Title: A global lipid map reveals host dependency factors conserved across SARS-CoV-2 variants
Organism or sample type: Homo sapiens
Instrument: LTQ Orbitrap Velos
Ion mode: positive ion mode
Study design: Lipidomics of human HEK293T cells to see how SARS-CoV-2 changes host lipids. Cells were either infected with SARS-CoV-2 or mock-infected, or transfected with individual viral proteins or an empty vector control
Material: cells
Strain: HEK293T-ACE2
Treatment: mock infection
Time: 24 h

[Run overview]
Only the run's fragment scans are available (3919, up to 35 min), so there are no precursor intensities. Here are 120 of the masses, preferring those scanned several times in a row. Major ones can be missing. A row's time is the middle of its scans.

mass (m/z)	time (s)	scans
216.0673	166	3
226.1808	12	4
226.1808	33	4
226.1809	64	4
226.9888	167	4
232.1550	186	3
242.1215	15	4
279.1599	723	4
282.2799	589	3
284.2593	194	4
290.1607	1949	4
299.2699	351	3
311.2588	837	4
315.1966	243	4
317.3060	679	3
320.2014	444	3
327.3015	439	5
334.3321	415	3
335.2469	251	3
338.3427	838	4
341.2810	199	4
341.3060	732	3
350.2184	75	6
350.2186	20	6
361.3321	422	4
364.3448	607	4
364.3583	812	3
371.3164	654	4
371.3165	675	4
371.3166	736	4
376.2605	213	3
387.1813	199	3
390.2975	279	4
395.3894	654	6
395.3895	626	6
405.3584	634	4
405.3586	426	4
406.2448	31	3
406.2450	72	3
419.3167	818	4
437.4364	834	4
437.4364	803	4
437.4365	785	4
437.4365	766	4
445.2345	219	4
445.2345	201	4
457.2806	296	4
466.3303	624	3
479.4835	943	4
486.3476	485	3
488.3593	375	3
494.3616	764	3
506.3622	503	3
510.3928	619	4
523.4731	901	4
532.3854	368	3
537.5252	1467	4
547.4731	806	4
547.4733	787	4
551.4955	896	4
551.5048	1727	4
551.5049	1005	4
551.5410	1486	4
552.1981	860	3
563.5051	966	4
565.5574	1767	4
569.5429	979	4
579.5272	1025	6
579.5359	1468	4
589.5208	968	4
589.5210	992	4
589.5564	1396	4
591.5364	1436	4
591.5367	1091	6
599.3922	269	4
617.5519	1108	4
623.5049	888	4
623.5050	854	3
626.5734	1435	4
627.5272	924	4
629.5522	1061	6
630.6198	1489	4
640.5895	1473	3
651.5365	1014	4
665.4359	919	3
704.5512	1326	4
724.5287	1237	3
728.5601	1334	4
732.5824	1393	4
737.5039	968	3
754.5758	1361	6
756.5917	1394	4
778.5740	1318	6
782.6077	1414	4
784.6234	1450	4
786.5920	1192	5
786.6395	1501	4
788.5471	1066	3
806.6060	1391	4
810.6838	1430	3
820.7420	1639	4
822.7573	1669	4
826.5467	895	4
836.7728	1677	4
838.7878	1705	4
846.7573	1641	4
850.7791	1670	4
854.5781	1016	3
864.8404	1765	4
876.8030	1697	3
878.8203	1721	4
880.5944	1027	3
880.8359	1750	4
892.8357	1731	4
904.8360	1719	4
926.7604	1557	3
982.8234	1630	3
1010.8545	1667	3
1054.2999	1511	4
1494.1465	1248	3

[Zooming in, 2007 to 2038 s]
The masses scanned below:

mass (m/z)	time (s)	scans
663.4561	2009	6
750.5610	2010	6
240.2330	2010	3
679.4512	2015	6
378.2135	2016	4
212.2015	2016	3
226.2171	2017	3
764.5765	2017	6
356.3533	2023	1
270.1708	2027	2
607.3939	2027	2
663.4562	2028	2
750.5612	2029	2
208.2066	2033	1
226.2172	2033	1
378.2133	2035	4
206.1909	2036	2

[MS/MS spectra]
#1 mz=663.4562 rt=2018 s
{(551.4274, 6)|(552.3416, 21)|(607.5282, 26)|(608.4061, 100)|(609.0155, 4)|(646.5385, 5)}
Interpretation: Composition C42H64O4P+; not identified further. This scan alone may not settle the call. Some main peaks are unassigned, so the spectrum may be mixed.

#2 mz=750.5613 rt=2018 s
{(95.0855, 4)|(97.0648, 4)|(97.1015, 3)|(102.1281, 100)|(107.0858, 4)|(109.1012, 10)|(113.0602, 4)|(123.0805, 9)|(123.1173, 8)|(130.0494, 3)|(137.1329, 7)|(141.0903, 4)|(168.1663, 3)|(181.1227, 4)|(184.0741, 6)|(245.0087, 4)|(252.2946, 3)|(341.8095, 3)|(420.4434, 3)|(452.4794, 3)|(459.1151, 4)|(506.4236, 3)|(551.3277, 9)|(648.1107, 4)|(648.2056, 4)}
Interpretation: By mass alone: 137.1329 C10H17+, 123.1173 C9H15+, 109.1012 C8H13+, 102.1281 C6H16N+.

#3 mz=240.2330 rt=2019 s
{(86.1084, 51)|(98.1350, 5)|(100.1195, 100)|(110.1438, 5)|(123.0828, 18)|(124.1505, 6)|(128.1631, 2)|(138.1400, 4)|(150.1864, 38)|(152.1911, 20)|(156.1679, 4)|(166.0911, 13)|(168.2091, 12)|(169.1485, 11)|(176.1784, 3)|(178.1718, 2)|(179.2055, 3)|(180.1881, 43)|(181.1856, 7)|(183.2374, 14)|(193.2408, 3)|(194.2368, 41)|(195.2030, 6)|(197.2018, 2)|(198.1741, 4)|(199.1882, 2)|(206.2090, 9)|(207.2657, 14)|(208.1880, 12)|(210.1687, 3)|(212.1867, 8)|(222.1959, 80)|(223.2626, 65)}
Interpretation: Best ion formula, uncertain: C15H30NO+. Some main peaks are unassigned, so the spectrum may be mixed.

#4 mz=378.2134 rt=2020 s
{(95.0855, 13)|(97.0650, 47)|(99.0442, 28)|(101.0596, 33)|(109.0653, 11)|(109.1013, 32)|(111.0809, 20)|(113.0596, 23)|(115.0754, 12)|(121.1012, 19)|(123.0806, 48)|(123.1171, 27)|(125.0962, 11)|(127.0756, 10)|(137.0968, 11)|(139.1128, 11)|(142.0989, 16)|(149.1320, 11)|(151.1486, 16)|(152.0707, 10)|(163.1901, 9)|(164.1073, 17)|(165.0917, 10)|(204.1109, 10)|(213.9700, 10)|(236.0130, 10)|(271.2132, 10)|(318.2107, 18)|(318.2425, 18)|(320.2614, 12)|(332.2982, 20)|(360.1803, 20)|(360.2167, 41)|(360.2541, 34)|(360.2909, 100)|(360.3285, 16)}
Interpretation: Best ion formula, uncertain: C17H32NO8+. This spectrum alone may not be enough to confirm it. (p = 0.68).
Fragment ions: m/z 360.1803 C17H28O8+•; m/z 165.0917 C10H13O2+; m/z 164.1073 C10H14NO+; m/z 152.0707 C8H10NO2+; m/z 151.1486 C11H19+; m/z 139.1128 C9H15O+; m/z 137.0968 C9H13O+; m/z 127.0756 C7H11O2+; m/z 125.0962 C8H13O+; m/z 123.1171 C9H15+; m/z 123.0806 C8H11O+; m/z 121.1012 C9H13+; m/z 115.0754 C6H11O2+; m/z 113.0596 C6H9O2+; m/z 111.0809 C7H11O+; m/z 109.1013 C8H13+; m/z 109.0653 C7H9O+; m/z 101.0596 C5H9O2+; m/z 99.0442 C5H7O2+; m/z 97.0650 C6H9O+; m/z 95.0855 C7H11+
Chance of each structure for C17H28O8 [M+NH4]+: C(OCC(COCC1CO1)(COCC1CO1)COCC1CO1)C1CO1 (0.15); other (0.85)

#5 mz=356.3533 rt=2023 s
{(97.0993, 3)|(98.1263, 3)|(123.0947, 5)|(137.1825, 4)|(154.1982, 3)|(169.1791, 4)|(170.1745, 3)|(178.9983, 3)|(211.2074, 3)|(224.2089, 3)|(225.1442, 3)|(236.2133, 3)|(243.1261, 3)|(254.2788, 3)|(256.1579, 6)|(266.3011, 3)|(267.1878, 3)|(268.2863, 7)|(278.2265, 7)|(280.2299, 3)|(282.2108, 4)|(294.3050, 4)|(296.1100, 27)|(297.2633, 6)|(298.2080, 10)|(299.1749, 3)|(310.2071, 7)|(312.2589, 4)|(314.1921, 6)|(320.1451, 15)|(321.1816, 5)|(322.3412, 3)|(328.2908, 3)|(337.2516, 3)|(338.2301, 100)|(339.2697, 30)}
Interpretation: Best ion formula, uncertain: C22H46NO2+. Some main peaks are unassigned, so the spectrum may be mixed.

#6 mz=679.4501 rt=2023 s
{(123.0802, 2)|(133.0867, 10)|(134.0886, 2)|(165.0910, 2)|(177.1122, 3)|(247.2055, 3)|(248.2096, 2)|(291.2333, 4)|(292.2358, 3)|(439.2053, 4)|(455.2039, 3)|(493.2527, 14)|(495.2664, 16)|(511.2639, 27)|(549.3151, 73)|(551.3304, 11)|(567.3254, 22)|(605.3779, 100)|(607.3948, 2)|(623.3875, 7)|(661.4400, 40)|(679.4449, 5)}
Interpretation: Precursor loses H2O to 661.4400. By mass alone: 133.0867 C6H13O3+. Ranked ion formulas (unconfirmed): C42H64O5P+, score 0.46.

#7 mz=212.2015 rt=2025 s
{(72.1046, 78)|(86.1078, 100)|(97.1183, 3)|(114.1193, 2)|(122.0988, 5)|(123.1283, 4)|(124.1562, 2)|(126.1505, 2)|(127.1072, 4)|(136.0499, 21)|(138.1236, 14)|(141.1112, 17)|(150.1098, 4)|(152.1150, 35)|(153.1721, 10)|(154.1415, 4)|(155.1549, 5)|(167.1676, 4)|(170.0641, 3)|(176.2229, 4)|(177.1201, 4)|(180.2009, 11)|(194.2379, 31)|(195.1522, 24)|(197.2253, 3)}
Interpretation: Best ion formula, uncertain: C13H26NO+. Some main peaks are unassigned, so the spectrum may be mixed.

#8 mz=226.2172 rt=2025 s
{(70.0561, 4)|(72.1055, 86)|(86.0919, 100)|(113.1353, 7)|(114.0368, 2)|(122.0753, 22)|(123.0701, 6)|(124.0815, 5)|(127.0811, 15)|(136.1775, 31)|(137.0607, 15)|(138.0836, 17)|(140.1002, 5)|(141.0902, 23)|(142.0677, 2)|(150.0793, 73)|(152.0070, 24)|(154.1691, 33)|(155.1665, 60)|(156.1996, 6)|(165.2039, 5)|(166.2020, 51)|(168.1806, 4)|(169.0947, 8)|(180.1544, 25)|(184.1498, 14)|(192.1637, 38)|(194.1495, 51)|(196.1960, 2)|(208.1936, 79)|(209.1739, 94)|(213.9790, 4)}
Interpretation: Best ion formula, uncertain: C14H28NO+. This scan alone may not settle the call. Some main peaks are unassigned, so the spectrum may be mixed.

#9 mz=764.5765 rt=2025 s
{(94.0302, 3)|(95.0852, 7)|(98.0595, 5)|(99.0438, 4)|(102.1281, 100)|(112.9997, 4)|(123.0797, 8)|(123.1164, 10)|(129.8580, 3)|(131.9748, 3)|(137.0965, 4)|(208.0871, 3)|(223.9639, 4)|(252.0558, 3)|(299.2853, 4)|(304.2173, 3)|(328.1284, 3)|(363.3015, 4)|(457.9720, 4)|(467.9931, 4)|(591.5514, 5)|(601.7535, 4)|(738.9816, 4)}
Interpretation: By mass alone: 102.1281 C6H16N+, 95.0852 C7H11+.

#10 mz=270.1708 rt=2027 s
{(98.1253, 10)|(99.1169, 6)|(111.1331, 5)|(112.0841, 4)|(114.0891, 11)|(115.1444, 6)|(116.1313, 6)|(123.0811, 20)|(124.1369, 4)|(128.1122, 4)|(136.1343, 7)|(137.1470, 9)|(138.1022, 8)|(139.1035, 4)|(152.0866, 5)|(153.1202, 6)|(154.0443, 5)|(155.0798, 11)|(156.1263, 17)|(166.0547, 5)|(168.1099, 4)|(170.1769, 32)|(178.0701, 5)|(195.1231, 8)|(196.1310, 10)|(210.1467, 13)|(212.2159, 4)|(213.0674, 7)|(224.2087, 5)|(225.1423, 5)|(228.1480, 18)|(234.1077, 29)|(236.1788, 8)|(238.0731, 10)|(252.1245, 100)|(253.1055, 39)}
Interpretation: Composition C14H24NO4+; not identified further. This scan alone may not settle the call. Some main peaks are unassigned, so the spectrum may be mixed.

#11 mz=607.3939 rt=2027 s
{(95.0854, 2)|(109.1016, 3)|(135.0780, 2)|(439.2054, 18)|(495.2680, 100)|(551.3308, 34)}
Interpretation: Ion C38H56O4P+, likely [M+H]+ of C38H55O4P; structure open. (p = 0.84).
Fragment ions: m/z 551.3308 C34H48O4P+ loss of C4H8; m/z 495.2680 C30H40O4P+ loss of C8H16; m/z 439.2054 C26H32O4P+ loss of C12H24
Chance of each structure for C38H55O4P [M+H]+: CC(C)(C)c1ccc(OP(=O)(Oc2ccc(C(C)(C)C)cc2C(C)(C)C)Oc2ccc(C(C)(C)C)cc2C(C)(C)C)cc1 (in silico) (0.16); (2-tert-butylphenyl) bis(2,4-ditert-butylphenyl) phosphate, CC(C)(C)c1ccc(OP(=O)(Oc2ccccc2C(C)(C)C)Oc2ccc(C(C)(C)C)cc2C(C)(C)C)c(C(C)(C)C)c1 (0.04); other (0.80)

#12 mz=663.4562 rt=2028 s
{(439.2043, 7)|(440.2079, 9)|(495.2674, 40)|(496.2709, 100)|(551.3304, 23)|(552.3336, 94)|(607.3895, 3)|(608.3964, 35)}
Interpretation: [M+H]+ of C42H63O4P, probably Tris(2,4-di-tert-butylphenyl)phosphate, CC(C)(C)c1ccc(OP(=O)(Oc2ccc(C(C)(C)C)cc2C(C)(C)C)Oc2ccc(C(C)(C)C)cc2C(C)(C)C)c(C(C)(C)C)c1.

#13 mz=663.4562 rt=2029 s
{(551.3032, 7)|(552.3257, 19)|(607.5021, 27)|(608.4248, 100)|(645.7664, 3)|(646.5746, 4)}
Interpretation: Composition C42H64O4P+; not identified further. This scan alone may not settle the call.

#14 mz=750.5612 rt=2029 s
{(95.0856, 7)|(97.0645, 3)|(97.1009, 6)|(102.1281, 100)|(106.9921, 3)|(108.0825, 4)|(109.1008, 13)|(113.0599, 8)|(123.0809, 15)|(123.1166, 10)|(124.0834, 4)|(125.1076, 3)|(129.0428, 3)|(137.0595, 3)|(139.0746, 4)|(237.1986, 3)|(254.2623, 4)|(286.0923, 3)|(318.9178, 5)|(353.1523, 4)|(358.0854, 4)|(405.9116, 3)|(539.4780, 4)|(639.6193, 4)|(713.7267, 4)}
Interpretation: By mass alone: 123.1166 C9H15+, 123.0809 C8H11O+, 109.1008 C8H13+, 102.1281 C6H16N+, 97.1009 C7H13+, 95.0856 C7H11+.

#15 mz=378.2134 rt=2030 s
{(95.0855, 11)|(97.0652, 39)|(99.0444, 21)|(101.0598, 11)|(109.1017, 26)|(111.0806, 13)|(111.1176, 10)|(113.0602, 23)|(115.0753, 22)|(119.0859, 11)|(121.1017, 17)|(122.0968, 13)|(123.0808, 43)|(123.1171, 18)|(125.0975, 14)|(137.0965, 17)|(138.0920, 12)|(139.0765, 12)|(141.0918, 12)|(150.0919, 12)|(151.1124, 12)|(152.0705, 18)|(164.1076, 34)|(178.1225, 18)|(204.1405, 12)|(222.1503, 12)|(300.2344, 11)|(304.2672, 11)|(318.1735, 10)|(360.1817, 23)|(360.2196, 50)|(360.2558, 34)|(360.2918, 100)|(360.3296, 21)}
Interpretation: Best ion formula, uncertain: C17H32NO8+. This spectrum alone may not be enough to confirm it. (p = 0.62).
Fragment ions: m/z 178.1225 C11H16NO+; m/z 164.1076 C10H14NO+; m/z 152.0705 C8H10NO2+; m/z 151.1124 C10H15O+; m/z 150.0919 C9H12NO+; m/z 141.0918 C8H13O2+; m/z 139.0765 C8H11O2+; m/z 137.0965 C9H13O+; m/z 125.0975 C8H13O+; m/z 123.1171 C9H15+; m/z 123.0808 C8H11O+; m/z 121.1017 C9H13+; m/z 119.0859 C9H11+; m/z 115.0753 C6H11O2+; m/z 113.0602 C6H9O2+; m/z 111.1176 C8H15+; m/z 111.0806 C7H11O+; m/z 109.1017 C8H13+; m/z 101.0598 C5H9O2+; m/z 99.0444 C5H7O2+; m/z 97.0652 C6H9O+; m/z 95.0855 C7H11+

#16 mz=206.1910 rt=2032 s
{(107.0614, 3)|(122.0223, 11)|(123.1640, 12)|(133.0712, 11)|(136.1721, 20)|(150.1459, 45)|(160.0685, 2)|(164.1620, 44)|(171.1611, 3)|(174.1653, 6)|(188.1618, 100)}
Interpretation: Best ion formula, uncertain: C14H24N+. This scan alone may not settle the call. Some main peaks are unassigned, so the spectrum may be mixed.

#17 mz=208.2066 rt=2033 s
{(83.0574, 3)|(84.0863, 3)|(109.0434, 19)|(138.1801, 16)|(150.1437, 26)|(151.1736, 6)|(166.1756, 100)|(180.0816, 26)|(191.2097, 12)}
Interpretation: Best ion formula, uncertain: C14H26N+. Some main peaks are unassigned, so the spectrum may be mixed.

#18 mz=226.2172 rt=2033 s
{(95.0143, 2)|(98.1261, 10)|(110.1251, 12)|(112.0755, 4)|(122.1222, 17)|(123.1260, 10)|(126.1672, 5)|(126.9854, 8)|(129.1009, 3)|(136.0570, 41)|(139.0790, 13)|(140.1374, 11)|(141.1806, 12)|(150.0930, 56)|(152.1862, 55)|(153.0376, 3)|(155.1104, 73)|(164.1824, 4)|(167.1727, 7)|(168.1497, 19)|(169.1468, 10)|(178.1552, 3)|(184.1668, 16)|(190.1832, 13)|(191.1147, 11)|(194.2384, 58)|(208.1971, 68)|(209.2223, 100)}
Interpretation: Best ion formula, uncertain: C14H28NO+. This scan alone may not settle the call. Some main peaks are unassigned, so the spectrum may be mixed.

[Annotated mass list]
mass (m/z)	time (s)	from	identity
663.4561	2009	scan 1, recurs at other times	probably C42H64O4P+ (the spectrum may be mixed) (perhaps background, or a peak's tail)
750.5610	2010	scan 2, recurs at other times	unlabelled (perhaps background, or a peak's tail)
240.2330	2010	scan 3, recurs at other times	tentatively C15H30NO+ (the spectrum may be mixed) (perhaps background, or a peak's tail)
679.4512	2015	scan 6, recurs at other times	unlabelled (perhaps background, or a peak's tail)
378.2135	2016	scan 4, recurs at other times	tentatively C17H32NO8+ (perhaps background, or a peak's tail)
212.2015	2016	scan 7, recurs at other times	tentatively C13H26NO+ (the spectrum may be mixed) (perhaps background, or a peak's tail)
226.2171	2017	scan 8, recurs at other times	tentatively C14H28NO+ (the spectrum may be mixed) (perhaps background, or a peak's tail)
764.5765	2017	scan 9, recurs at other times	unlabelled (perhaps background, or a peak's tail)
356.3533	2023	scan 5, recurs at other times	tentatively C22H46NO2+ (the spectrum may be mixed) (perhaps background, or a peak's tail)
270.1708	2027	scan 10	probably C14H24NO4+ (the spectrum may be mixed)
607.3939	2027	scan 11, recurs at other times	probably C38H55O4P [M+H]+ (perhaps background, or a peak's tail)
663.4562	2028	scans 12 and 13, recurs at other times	likely Tris(2,4-di-tert-butylphenyl)phosphate, C42H63O4P [M+H]+, usually a lab contaminant (perhaps background, or a peak's tail)
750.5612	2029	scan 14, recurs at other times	unlabelled (perhaps background, or a peak's tail)
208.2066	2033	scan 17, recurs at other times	tentatively C14H26N+ (the spectrum may be mixed) (perhaps background, or a peak's tail)
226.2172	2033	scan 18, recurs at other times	tentatively C14H28NO+ (the spectrum may be mixed) (perhaps background, or a peak's tail)
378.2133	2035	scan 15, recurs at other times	tentatively C17H32NO8+ (perhaps background, or a peak's tail)
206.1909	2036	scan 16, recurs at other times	tentatively C14H24N+ (the spectrum may be mixed) (perhaps background, or a peak's tail)